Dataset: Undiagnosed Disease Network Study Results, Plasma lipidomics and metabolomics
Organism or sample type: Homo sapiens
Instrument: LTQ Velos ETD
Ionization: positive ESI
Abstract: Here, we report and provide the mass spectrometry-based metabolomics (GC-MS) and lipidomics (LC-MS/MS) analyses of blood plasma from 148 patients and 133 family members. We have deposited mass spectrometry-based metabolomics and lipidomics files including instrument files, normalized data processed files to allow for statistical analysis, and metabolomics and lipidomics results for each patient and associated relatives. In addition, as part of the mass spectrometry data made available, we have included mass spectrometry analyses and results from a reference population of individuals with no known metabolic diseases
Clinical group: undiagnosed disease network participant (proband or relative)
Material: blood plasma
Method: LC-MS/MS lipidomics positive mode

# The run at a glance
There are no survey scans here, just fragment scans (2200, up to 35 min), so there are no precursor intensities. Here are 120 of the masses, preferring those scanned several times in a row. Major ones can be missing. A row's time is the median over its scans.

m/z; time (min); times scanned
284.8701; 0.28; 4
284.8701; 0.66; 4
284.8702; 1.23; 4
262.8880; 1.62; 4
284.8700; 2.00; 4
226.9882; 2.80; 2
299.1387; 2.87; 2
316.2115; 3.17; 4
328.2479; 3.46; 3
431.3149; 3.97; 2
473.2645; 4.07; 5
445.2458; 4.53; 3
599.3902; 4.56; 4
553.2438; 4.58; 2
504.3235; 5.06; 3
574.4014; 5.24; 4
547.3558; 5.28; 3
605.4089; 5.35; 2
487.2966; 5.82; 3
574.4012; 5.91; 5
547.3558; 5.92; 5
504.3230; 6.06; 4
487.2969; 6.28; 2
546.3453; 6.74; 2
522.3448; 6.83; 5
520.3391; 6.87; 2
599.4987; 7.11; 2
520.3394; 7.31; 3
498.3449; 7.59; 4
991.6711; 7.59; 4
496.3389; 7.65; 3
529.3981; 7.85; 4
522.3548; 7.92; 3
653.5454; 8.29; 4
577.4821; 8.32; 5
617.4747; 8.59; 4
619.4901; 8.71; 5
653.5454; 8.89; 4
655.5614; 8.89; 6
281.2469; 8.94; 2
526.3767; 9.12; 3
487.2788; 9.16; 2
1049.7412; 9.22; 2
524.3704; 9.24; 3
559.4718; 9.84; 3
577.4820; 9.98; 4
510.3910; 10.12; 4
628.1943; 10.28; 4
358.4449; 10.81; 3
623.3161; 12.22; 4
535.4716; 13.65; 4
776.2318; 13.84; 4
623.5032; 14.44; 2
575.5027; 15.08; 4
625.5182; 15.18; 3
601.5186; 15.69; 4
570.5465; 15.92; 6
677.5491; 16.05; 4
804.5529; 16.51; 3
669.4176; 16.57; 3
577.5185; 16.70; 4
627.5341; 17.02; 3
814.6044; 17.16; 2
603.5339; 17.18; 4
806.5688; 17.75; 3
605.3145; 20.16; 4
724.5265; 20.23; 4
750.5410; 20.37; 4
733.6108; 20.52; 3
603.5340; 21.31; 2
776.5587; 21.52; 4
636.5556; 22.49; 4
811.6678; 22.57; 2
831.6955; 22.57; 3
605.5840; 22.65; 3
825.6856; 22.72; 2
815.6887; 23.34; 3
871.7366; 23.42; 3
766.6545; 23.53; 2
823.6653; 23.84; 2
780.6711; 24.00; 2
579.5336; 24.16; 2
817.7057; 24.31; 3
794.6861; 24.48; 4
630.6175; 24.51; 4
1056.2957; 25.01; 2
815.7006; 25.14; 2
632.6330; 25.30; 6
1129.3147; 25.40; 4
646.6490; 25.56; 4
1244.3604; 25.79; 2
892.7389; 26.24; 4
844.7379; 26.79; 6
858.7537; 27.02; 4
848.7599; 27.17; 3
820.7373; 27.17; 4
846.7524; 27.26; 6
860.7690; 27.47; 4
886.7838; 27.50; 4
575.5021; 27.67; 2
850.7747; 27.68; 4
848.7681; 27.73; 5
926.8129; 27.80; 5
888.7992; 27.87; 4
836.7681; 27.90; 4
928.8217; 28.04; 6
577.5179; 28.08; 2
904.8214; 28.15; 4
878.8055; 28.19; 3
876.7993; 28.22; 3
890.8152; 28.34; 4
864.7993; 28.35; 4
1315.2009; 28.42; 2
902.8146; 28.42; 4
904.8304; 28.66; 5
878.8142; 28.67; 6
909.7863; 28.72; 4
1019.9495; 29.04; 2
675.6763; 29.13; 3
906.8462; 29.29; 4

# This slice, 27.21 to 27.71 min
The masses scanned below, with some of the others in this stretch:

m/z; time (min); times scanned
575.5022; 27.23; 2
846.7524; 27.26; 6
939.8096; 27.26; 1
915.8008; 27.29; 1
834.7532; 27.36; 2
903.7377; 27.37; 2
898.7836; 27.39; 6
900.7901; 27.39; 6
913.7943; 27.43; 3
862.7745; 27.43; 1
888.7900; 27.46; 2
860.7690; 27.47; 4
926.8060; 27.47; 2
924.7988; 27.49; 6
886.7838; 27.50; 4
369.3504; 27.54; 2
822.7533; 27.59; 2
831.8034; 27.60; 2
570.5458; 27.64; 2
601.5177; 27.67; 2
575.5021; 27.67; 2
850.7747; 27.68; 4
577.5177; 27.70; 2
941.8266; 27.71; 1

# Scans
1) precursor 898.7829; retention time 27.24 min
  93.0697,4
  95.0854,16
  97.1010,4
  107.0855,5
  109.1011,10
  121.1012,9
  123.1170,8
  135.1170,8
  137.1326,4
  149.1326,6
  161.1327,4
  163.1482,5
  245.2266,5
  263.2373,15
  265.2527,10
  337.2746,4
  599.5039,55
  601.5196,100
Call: Level 3: TG 54:5 | C57H100O6 | [M+NH4]+.
Peaks:
93.0697 C7H9+
95.0854 C7H11+
97.1010 C7H13+
107.0855 C8H11+
109.1011 C8H13+
121.1012 C9H13+
123.1170 C9H15+
135.1170 C10H15+
137.1326 C10H17+
149.1326 C11H17+
161.1327 C12H17+
163.1482 C12H19+
245.2266 C18H29+
263.2373 C18H31O+
265.2527 C18H33O+
337.2746 C21H37O3+
599.5039 C39H67O4+
601.5196 C39H69O4+

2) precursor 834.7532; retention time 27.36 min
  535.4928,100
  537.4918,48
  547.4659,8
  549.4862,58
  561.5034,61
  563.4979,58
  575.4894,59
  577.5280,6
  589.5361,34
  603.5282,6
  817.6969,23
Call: Ion formula C52H100NO6+; adduct and structure open.

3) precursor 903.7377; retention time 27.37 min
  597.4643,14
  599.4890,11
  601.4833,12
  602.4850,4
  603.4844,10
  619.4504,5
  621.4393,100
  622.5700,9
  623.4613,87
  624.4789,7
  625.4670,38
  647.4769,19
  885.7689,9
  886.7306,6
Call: Comes out with scan 1, and together they fit one molecule, C57H100O6, as [M+NH4]+ there and [M+Na]+ here. The ion is then C57H100NaO6+.

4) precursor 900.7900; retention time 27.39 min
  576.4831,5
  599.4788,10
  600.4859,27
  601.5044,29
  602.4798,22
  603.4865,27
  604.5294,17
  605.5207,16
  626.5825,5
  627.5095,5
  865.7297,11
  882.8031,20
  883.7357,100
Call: Ion formula C57H104NO6+; adduct and structure open. What was isolated is the M+2 isotope of that ion.

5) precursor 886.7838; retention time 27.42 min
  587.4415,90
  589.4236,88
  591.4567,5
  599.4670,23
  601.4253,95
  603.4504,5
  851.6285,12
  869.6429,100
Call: Ion formula C56H104NO6+; adduct and structure open. A better scan would help confirm this. Much of the strong signal is not assigned to this ion.

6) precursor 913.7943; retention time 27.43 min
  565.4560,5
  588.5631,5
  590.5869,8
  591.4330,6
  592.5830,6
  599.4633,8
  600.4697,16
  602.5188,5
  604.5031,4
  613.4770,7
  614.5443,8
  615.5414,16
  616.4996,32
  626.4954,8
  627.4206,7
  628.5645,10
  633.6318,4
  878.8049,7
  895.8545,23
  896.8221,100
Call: Best ion formula, uncertain: C57H105N2O6+. Another ion of the same compound would help confirm this.

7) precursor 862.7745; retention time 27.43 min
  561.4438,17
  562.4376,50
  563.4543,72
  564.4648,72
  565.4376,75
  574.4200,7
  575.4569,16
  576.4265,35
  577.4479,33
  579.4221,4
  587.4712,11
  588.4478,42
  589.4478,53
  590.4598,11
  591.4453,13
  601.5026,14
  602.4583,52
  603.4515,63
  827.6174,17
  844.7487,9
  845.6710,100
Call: Best ion formula, uncertain: C54H102NO6+. What was isolated is the M+2 isotope of that ion.

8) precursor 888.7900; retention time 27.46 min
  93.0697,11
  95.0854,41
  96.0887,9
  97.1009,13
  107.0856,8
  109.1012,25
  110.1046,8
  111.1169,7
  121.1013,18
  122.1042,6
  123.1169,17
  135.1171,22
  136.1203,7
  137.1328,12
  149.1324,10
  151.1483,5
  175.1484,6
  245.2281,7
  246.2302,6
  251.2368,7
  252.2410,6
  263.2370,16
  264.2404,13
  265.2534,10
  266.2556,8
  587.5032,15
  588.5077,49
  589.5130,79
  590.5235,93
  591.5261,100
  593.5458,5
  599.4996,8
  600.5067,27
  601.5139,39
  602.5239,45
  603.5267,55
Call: Ion formula C56H104NO6+; adduct and structure open. What was isolated is the M+2 isotope of that ion.

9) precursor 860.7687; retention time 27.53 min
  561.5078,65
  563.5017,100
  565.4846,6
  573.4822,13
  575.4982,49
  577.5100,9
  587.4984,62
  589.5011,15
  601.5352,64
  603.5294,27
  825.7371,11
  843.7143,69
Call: C54H102NO6+; most likely C54H98O6 as [M+NH4]+. No structure assigned.

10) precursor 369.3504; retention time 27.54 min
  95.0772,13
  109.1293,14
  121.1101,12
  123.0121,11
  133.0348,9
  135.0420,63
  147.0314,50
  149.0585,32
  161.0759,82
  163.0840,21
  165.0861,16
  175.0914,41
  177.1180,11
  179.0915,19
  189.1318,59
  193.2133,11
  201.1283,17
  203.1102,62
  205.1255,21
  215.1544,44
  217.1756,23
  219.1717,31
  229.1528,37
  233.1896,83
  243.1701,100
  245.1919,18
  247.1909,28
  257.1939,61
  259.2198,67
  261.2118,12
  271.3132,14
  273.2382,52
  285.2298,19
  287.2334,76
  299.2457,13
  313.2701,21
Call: Ion formula C27H45+; adduct and structure open. A better scan would help confirm this. Much of the strong signal is not assigned to this ion.

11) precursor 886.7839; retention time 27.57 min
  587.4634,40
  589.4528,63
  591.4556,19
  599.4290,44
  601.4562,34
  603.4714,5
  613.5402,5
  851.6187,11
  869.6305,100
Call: Best ion formula, uncertain: C56H104NO6+. Much of the strong signal is not assigned to this ion.

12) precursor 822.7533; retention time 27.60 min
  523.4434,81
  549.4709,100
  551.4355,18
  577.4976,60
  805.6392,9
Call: Best ion formula, uncertain: C51H100NO6+. Much of the strong signal is not assigned to this ion.

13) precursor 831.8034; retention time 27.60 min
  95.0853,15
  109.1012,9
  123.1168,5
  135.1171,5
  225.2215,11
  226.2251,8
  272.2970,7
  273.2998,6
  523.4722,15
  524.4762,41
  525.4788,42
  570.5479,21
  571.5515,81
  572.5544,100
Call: Small ions: 135.1171 C10H15+, 123.1168 C9H15+, 109.1012 C8H13+, 95.0853 C7H11+. Formula: undetermined. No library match.

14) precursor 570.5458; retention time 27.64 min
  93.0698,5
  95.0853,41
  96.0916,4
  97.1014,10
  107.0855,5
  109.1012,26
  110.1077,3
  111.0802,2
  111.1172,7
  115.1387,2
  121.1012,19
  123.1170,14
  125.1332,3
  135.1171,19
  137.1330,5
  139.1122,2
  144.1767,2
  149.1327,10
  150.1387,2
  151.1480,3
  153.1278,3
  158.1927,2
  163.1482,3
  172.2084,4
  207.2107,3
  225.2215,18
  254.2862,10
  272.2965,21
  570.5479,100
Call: Small ions: 163.1482 C12H19+, 153.1278 C10H17O+, 151.1480 C11H19+, 149.1327 C11H17+, 139.1122 C9H15O+, 137.1330 C10H17+, 135.1171 C10H15+, 125.1332 C9H17+, 123.1170 C9H15+, 121.1012 C9H13+, 111.1172 C8H15+, 109.1012 C8H13+, 107.0855 C8H11+, 97.1014 C7H13+, 95.0853 C7H11+, 93.0698 C7H9+. Formula: undetermined. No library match.

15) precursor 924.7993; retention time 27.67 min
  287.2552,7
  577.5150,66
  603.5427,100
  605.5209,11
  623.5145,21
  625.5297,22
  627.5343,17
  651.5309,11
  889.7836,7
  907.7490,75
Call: Ion formula C59H106NO6+; adduct and structure open.

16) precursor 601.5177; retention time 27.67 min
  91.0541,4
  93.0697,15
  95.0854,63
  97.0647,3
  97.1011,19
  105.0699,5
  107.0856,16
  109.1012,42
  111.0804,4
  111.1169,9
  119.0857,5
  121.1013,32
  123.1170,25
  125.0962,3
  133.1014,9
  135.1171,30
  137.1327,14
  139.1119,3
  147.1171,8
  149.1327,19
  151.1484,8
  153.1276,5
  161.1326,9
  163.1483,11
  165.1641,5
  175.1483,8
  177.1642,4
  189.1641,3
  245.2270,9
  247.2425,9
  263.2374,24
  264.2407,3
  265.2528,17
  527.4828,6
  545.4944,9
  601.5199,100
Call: Best ion formula, uncertain: C39H69O4+. Estimated probability 0.85.
Peaks:
91.0541 C7H7+
93.0697 C7H9+
95.0854 C7H11+
97.0647 C6H9O+
97.1011 C7H13+
105.0699 C8H9+
107.0856 C8H11+
109.1012 C8H13+
111.0804 C7H11O+
111.1169 C8H15+
119.0857 C9H11+
121.1013 C9H13+
123.1170 C9H15+
125.0962 C8H13O+
133.1014 C10H13+
135.1171 C10H15+
137.1327 C10H17+
139.1119 C9H15O+
147.1171 C11H15+
149.1327 C11H17+
151.1484 C11H19+
153.1276 C10H17O+
161.1326 C12H17+
163.1483 C12H19+
165.1641 C12H21+
175.1483 C13H19+
177.1642 C13H21+
189.1641 C14H21+
245.2270 C18H29+
247.2425 C18H31+
263.2374 C18H31O+
265.2528 C18H33O+
527.4828 C36H63O2+ loss of C3H6O2
545.4944 C36H65O3+ loss of C3H4O
601.5199 precursor

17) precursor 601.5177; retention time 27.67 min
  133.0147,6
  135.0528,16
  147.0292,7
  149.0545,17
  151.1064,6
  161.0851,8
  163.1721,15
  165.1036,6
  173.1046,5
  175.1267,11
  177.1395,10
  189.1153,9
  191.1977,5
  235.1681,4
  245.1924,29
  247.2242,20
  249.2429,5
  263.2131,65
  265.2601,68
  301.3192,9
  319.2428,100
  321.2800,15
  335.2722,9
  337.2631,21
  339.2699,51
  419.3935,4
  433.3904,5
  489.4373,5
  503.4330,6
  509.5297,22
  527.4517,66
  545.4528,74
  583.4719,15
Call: Best ion formula, uncertain: C39H69O4+. A better scan would help confirm this. Much of the strong signal is not assigned to this ion.

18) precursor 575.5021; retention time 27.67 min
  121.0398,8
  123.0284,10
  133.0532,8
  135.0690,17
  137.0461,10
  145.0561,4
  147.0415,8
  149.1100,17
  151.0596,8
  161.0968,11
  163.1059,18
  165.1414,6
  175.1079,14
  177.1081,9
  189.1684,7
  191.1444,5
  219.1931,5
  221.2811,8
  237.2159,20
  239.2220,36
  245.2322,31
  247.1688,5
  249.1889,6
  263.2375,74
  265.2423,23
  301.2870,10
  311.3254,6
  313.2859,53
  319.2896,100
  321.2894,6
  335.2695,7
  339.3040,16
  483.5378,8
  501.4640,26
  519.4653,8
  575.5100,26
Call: Ion formula C37H67O4+; adduct and structure open. A better scan would help confirm this. Much of the strong signal is not assigned to this ion.

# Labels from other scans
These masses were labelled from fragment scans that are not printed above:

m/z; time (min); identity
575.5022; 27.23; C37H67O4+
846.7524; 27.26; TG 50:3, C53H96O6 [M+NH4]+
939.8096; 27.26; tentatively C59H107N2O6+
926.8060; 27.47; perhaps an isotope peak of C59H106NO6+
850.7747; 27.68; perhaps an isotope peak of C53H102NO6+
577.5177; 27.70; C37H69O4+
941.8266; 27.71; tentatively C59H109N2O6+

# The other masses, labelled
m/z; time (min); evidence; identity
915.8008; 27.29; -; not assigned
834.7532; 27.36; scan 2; probably C52H100NO6+
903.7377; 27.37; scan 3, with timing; probably [M+Na]+ of the molecule that gives 898.7836 (TG 54:5)
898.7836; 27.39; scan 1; TG 54:5, C57H100O6 [M+NH4]+
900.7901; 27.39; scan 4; perhaps an isotope peak of C57H104NO6+
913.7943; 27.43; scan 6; tentatively C57H105N2O6+
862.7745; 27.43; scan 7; perhaps an isotope peak of C54H102NO6+
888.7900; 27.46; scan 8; perhaps an isotope peak of C56H104NO6+
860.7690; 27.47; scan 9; probably C54H98O6 [M+NH4]+
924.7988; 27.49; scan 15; probably C59H106NO6+
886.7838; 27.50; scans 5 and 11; probably C56H104NO6+ (the spectrum may be mixed)
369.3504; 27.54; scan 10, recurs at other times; probably C27H45+ (the spectrum may be mixed) (perhaps background, or a peak's tail)
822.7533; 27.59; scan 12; tentatively C51H100NO6+ (the spectrum may be mixed)
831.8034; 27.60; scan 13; not assigned
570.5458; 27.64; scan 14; not assigned
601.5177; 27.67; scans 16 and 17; tentatively C39H69O4+
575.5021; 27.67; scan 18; probably C37H67O4+ (the spectrum may be mixed)

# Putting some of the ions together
- At 27.39 min, 2 masses probably come from one molecule, TG 54:5 (C57H100O6): 898.7836 [M+NH4]+ and 903.7377 [M+Na]+.